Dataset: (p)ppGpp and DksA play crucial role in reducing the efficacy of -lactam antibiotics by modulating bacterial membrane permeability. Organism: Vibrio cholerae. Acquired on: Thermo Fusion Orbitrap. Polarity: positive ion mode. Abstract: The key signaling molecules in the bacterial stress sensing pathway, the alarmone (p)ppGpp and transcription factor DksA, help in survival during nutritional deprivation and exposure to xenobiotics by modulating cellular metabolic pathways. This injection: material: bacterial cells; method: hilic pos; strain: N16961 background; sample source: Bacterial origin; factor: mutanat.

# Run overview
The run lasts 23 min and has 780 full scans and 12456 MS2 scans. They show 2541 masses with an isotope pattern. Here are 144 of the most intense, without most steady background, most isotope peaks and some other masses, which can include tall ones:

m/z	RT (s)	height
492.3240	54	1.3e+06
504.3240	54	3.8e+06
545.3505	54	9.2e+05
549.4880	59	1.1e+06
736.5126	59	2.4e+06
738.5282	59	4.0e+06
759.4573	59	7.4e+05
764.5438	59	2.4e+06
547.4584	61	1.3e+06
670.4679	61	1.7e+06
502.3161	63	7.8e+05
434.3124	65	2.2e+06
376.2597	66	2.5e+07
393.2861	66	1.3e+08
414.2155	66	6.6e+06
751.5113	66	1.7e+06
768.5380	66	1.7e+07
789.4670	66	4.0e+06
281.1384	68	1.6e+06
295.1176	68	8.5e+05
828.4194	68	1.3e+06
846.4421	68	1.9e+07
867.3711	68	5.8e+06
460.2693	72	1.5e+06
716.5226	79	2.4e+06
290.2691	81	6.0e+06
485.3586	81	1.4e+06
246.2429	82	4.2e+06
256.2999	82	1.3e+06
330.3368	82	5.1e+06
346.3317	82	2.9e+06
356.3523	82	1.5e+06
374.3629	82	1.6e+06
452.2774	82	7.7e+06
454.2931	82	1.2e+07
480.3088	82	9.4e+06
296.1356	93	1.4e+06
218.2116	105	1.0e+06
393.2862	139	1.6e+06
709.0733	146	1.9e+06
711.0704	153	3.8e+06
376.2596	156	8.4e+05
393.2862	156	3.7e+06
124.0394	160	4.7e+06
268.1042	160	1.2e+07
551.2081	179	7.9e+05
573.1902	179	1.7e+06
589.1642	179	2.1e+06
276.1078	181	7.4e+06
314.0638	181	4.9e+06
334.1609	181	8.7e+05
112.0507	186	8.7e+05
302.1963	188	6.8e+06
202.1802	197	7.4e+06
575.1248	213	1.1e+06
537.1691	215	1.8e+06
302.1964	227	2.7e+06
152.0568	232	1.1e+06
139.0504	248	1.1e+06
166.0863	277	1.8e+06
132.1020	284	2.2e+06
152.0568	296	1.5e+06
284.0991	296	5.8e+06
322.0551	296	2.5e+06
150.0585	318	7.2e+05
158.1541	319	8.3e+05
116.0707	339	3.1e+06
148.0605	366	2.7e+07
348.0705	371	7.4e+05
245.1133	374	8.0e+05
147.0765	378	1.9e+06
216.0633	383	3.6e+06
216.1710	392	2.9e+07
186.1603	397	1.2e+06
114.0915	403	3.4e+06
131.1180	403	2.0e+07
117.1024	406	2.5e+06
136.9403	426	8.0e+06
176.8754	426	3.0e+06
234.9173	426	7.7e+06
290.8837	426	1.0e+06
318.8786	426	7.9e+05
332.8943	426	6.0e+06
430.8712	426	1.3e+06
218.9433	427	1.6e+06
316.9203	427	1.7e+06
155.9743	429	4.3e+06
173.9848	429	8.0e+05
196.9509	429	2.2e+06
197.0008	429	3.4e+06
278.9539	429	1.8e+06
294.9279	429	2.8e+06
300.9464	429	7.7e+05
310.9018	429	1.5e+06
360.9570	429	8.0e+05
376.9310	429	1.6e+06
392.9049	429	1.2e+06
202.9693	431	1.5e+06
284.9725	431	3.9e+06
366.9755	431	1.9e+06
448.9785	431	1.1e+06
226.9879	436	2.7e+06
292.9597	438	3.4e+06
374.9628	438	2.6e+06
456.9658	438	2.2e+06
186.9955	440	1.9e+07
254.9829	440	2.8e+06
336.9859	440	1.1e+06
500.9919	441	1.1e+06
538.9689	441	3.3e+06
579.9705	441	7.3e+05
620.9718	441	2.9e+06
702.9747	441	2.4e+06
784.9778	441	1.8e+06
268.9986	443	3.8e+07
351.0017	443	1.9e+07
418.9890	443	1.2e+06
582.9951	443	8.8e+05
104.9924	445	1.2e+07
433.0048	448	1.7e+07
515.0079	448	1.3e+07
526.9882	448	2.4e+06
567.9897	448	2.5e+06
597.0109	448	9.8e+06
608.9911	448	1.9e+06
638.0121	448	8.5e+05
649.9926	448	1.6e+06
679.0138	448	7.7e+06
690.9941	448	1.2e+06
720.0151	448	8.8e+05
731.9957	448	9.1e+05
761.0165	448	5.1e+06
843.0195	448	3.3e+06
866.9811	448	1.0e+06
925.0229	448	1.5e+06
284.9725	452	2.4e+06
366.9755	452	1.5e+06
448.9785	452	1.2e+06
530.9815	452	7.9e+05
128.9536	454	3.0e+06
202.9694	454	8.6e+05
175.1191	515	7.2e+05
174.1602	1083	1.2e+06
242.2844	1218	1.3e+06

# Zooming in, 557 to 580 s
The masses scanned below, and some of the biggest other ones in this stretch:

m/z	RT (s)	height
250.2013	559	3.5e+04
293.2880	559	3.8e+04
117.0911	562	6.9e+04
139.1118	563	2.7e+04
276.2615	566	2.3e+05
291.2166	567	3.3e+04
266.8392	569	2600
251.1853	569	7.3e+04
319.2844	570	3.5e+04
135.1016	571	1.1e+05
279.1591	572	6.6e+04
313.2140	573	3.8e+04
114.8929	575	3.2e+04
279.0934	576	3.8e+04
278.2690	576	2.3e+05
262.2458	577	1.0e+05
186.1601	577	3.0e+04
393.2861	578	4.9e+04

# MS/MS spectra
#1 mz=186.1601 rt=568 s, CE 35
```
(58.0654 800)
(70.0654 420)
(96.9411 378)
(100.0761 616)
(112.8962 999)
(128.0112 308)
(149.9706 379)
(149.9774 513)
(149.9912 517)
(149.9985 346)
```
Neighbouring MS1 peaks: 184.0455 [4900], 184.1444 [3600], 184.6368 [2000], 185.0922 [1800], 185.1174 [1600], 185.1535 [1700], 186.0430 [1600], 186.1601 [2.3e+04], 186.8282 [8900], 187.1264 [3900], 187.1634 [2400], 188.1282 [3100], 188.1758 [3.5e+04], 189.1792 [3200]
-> Tentative composition C9H20N3O+. The call may need more than this one scan. Much of the strong signal is not assigned to this ion.

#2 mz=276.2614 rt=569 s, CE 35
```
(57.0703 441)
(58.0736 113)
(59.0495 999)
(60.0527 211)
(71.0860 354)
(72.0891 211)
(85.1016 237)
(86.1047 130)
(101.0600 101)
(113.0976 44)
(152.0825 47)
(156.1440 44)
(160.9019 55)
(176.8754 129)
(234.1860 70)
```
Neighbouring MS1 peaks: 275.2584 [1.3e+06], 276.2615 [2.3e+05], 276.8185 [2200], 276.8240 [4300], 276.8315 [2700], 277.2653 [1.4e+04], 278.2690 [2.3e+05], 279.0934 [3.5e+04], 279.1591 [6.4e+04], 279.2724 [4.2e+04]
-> Likely formula C16H34O3 ([M+H]+, ion C16H35O3+). What was isolated is the M+1 isotope of that ion.

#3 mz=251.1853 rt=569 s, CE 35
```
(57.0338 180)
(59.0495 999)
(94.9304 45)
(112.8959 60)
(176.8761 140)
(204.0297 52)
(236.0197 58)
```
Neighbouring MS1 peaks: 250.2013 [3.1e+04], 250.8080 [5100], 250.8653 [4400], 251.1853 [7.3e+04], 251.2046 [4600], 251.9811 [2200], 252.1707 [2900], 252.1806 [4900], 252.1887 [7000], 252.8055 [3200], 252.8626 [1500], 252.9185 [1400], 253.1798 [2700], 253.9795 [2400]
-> [M+H]+ of C12H26O5; best candidate, uncertain: Tetrapropylene glycol, CC(O)COC(C)COC(C)COC(C)CO.
Candidates for C12H26O5 [M+H]+, with the chance of each:
  Tetrapropylene glycol, CC(O)COC(C)COC(C)COC(C)CO: 0.52
  CC(O)COC(C)COCC(C)OCC(C)O: 0.06
  1-[2-[2-(2-hydroxypropoxy)propoxy]propoxy]propan-2-ol, CC(O)COCC(C)OCC(C)OCC(C)O: 0.05
  CC(O)COCC(C)OC(C)COCC(C)O: 0.05
  3-[3-[3-(3-hydroxypropoxy)propoxy]propoxy]propan-1-ol, OCCCOCCCOCCCOCCCO: 0.05
  something else: 0.27
Peaks:
  57.0338 = C3H5O+
  59.0495 = C3H7O+

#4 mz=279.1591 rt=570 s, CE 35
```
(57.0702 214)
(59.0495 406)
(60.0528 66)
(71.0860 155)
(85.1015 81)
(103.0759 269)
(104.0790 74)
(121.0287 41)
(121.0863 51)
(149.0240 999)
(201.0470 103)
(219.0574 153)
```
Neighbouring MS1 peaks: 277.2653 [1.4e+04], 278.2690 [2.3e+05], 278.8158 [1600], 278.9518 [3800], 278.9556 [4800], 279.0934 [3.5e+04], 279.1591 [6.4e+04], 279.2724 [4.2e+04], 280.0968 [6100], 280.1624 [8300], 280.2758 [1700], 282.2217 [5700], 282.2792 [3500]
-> Likely formula C16H22O4 ([M+H]+, ion C16H23O4+). The spectrum may be mixed.
Candidates for C16H22O4 [M+H]+, with the chance of each:
  Diisobutyl phthalate, CC(C)COC(=O)c1ccccc1C(=O)OCC(C)C: 0.16
  Octyl hydrogen phthalate, CCCCCCCCOC(=O)c1ccccc1C(=O)O: 0.07
  Dibutyl phthalate, CCCCOC(=O)c1ccccc1C(=O)OCCCC: 0.06
  something else: 0.71
Peaks:
  57.0702 = C4H9+
  59.0495 = C3H7O+
  71.0860 = C5H11+
  85.1015 = C6H13+
  103.0759 = C5H11O2+
  121.0287 = C7H5O2+
  121.0863 = C5H13O3+
  149.0240 = C8H5O3+

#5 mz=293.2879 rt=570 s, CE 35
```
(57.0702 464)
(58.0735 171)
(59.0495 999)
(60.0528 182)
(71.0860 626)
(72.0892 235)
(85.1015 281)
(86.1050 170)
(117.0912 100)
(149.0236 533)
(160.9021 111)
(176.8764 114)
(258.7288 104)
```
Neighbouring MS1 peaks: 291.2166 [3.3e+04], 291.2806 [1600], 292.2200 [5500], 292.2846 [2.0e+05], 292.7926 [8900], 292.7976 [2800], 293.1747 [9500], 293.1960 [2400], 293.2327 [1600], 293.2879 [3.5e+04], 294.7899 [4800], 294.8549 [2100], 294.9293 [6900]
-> Likely formula C16H34O3 ([M+NH4]+, ion C16H38NO3+). What was isolated is the M+1 isotope of that ion.

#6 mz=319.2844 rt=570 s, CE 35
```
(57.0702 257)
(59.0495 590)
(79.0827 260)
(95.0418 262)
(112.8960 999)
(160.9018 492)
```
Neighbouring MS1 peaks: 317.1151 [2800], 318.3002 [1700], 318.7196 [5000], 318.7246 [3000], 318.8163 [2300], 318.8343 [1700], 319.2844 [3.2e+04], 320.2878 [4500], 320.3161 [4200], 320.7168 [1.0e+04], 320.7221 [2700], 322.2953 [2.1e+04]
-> Tentative composition C18H39O4+. Another ion of the same compound would help confirm this. Much of the strong signal is not assigned to this ion.

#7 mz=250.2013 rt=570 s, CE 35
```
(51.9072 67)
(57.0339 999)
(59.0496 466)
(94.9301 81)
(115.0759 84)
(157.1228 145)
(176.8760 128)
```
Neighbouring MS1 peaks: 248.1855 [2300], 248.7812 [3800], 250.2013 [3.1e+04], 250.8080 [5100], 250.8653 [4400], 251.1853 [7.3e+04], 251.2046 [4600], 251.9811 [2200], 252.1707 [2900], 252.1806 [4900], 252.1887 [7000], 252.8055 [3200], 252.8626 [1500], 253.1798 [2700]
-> Tentative composition C12H28NO4+.
Candidates for C12H24O4 [M+NH4]+, with the chance of each:
  C=CCOCC(C)OCC(C)OCC(C)O: 0.31
  2-[2-(2-prop-2-enoxypropoxy)propoxy]propan-1-ol, C=CCOC(C)COC(C)COC(C)CO: 0.05
  something else: 0.64
Peaks:
  57.0339 = C3H5O+
  59.0496 = C3H7O+
  115.0759 = C6H11O2+
  157.1228 = C9H17O2+

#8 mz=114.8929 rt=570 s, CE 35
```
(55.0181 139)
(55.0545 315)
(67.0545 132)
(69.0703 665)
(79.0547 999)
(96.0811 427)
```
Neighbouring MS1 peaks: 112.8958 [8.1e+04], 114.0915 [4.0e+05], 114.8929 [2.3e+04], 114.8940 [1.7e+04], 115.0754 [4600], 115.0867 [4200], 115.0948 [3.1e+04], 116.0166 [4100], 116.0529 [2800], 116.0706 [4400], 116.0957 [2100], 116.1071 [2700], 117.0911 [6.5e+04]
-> No confident match or formula. The spectrum may be mixed.

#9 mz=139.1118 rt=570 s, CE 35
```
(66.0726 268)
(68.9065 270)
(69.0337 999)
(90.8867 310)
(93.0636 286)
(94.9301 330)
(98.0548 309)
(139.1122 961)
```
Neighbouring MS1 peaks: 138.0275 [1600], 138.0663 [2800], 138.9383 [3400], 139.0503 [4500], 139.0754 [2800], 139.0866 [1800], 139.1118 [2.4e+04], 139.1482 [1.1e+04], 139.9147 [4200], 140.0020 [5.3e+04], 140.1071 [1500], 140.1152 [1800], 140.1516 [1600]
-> Likely formula C9H14O ([M+H]+, ion C9H15O+). The spectrum may be mixed.

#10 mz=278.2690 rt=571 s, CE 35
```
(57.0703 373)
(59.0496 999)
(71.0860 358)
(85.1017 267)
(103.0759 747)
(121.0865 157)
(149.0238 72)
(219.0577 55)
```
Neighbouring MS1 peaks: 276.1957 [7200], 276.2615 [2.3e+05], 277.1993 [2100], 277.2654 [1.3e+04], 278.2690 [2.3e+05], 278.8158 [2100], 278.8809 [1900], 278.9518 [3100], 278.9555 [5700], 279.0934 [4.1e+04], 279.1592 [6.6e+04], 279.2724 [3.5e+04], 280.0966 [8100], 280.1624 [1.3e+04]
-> Tentatively 1-[2-(2-methoxyethoxy)ethoxy]decane, CCCCCCCCCCOCCOCCOC or a related isomer (C15H32O3, [M+NH4]+).
Peaks:
  57.0703 = C4H9+
  59.0496 = C3H7O+
  71.0860 = C5H11+
  85.1017 = C6H13+
  103.0759 = C5H11O2+
  121.0865 = C5H13O3+

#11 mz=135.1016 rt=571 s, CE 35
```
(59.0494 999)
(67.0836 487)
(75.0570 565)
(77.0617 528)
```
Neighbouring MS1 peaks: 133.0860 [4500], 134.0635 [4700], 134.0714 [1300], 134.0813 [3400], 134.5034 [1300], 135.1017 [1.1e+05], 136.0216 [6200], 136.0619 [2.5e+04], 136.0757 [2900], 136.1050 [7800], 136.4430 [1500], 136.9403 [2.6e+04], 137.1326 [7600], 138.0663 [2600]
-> Likely formula C6H14O3 ([M+H]+, ion C6H15O3+). Much of the strong signal is not assigned to this ion.

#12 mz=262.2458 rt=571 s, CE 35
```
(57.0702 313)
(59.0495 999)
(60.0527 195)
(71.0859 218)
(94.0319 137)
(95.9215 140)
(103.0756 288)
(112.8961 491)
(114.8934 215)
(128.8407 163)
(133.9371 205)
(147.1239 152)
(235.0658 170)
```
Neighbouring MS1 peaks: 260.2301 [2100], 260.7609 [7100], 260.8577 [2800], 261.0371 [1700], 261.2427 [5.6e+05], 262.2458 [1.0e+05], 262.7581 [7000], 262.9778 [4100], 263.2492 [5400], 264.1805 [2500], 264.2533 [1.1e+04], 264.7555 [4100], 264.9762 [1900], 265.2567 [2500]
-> The ion is C15H33O3+. What was isolated is the M+1 isotope of that ion.

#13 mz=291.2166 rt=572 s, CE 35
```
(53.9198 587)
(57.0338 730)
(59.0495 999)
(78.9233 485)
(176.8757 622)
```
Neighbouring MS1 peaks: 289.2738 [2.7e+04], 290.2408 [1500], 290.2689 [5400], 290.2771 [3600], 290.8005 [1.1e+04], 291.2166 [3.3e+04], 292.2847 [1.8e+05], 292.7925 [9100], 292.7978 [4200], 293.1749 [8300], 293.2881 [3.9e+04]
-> Tentative composition C15H31O5+.
Peaks:
  57.0338 = C3H5O+
  59.0495 = C3H7O+

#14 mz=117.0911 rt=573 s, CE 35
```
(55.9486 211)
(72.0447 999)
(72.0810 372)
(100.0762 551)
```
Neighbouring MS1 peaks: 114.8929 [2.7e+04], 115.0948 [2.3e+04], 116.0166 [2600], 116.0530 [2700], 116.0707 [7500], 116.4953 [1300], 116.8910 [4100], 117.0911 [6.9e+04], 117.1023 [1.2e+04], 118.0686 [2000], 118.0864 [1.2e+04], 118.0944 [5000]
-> Likely formula C6H12O2 ([M+H]+, ion C6H13O2+). Much of the strong signal is not assigned to this ion.

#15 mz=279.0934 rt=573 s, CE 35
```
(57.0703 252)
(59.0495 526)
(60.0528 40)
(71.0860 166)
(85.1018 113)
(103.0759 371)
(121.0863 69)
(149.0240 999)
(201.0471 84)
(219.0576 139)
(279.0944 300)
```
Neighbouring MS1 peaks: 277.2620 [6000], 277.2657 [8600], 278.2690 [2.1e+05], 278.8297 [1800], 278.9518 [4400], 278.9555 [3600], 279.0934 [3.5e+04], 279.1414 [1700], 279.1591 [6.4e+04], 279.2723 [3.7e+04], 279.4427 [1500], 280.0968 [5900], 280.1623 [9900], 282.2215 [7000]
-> Tentative composition C18H16OP+. Much of the strong signal is not assigned to this ion. The spectrum may be mixed.

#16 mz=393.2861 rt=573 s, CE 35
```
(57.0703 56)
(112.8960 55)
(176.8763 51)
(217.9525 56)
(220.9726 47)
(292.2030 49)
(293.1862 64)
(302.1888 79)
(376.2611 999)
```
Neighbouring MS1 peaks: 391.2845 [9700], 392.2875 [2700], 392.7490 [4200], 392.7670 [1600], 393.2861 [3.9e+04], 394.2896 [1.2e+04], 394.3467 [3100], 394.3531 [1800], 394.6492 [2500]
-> Tentatively CC(C)(C)C(=O)Nc1cc(NC(=O)C(C)(C)C)cc(NC(=O)C(C)(C)C)c1 or a related isomer (C21H33N3O3, [M+NH4]+).
Candidates for C21H33N3O3 [M+NH4]+, with the chance of each:
  CC(C)(C)C(=O)Nc1cc(NC(=O)C(C)(C)C)cc(NC(=O)C(C)(C)C)c1: 0.43
  something else: 0.57
Peaks:
  57.0703 = C4H9+
  292.2030 = C16H26N3O2+
  293.1862 = C16H25N2O3+
  376.2611 = C21H34N3O3+

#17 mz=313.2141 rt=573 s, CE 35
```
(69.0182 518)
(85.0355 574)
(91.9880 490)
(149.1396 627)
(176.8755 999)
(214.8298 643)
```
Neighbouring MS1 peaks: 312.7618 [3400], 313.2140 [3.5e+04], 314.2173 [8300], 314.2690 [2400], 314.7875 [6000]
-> The ion is C16H34KO3+. Another ion of the same compound would help confirm this. Much of the strong signal is not assigned to this ion.

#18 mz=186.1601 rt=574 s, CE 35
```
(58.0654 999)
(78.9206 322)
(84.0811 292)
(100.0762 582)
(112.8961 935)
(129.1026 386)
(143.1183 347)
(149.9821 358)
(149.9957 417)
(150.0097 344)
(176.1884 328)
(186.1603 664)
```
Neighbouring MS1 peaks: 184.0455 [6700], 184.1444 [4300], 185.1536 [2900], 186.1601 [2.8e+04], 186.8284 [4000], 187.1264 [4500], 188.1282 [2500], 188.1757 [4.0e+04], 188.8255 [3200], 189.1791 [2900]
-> The ion is C9H20N3O+. This scan alone may not settle the call.

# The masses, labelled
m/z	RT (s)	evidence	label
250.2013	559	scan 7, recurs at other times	tentatively C12H28NO4+ (perhaps background, or a peak's tail)
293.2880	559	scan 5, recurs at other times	perhaps an isotope peak of C16H38NO3+ (perhaps background, or a peak's tail)
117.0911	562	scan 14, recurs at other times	probably C6H12O2 [M+H]+ (the spectrum may be mixed) (perhaps background, or a peak's tail)
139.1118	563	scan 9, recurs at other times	probably C9H14O [M+H]+ (the spectrum may be mixed) (perhaps background, or a peak's tail)
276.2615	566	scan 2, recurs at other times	perhaps an isotope peak of C16H35O3+ (perhaps background, or a peak's tail)
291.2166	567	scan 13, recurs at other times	tentatively C15H31O5+ (perhaps background, or a peak's tail)
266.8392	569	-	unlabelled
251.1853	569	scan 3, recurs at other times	tentatively Tetrapropylene glycol, C12H26O5 [M+H]+, usually a lab contaminant (perhaps background, or a peak's tail)
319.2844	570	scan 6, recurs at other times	tentatively C18H39O4+ (the spectrum may be mixed) (perhaps background, or a peak's tail)
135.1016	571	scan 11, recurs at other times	probably C6H14O3 [M+H]+ (the spectrum may be mixed) (perhaps background, or a peak's tail)
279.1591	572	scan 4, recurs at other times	probably C16H22O4 [M+H]+ (the spectrum may be mixed) (perhaps background, or a peak's tail)
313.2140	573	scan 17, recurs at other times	probably C16H34KO3+ (the spectrum may be mixed) (perhaps background, or a peak's tail)
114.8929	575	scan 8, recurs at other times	unlabelled (perhaps background, or a peak's tail)
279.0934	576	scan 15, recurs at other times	tentatively C18H16OP+ (the spectrum may be mixed) (perhaps background, or a peak's tail)
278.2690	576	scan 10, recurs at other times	tentatively 1-[2-(2-methoxyethoxy)ethoxy]decane or an isomer, C15H32O3 [M+NH4]+, usually a lab contaminant (perhaps background, or a peak's tail)
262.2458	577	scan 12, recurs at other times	perhaps an isotope peak of C15H33O3+ (perhaps background, or a peak's tail)
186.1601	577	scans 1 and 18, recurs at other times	tentatively C9H20N3O+ (the spectrum may be mixed) (perhaps background, or a peak's tail)
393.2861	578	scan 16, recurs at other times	tentatively CC(C)(C)C(=O)Nc1cc(NC(=O)C(C)(C)C)cc(NC(=O)C(C)(C)C)c1 or an isomer, C21H33N3O3 [M+NH4]+, usually a lab contaminant (perhaps background, or a peak's tail)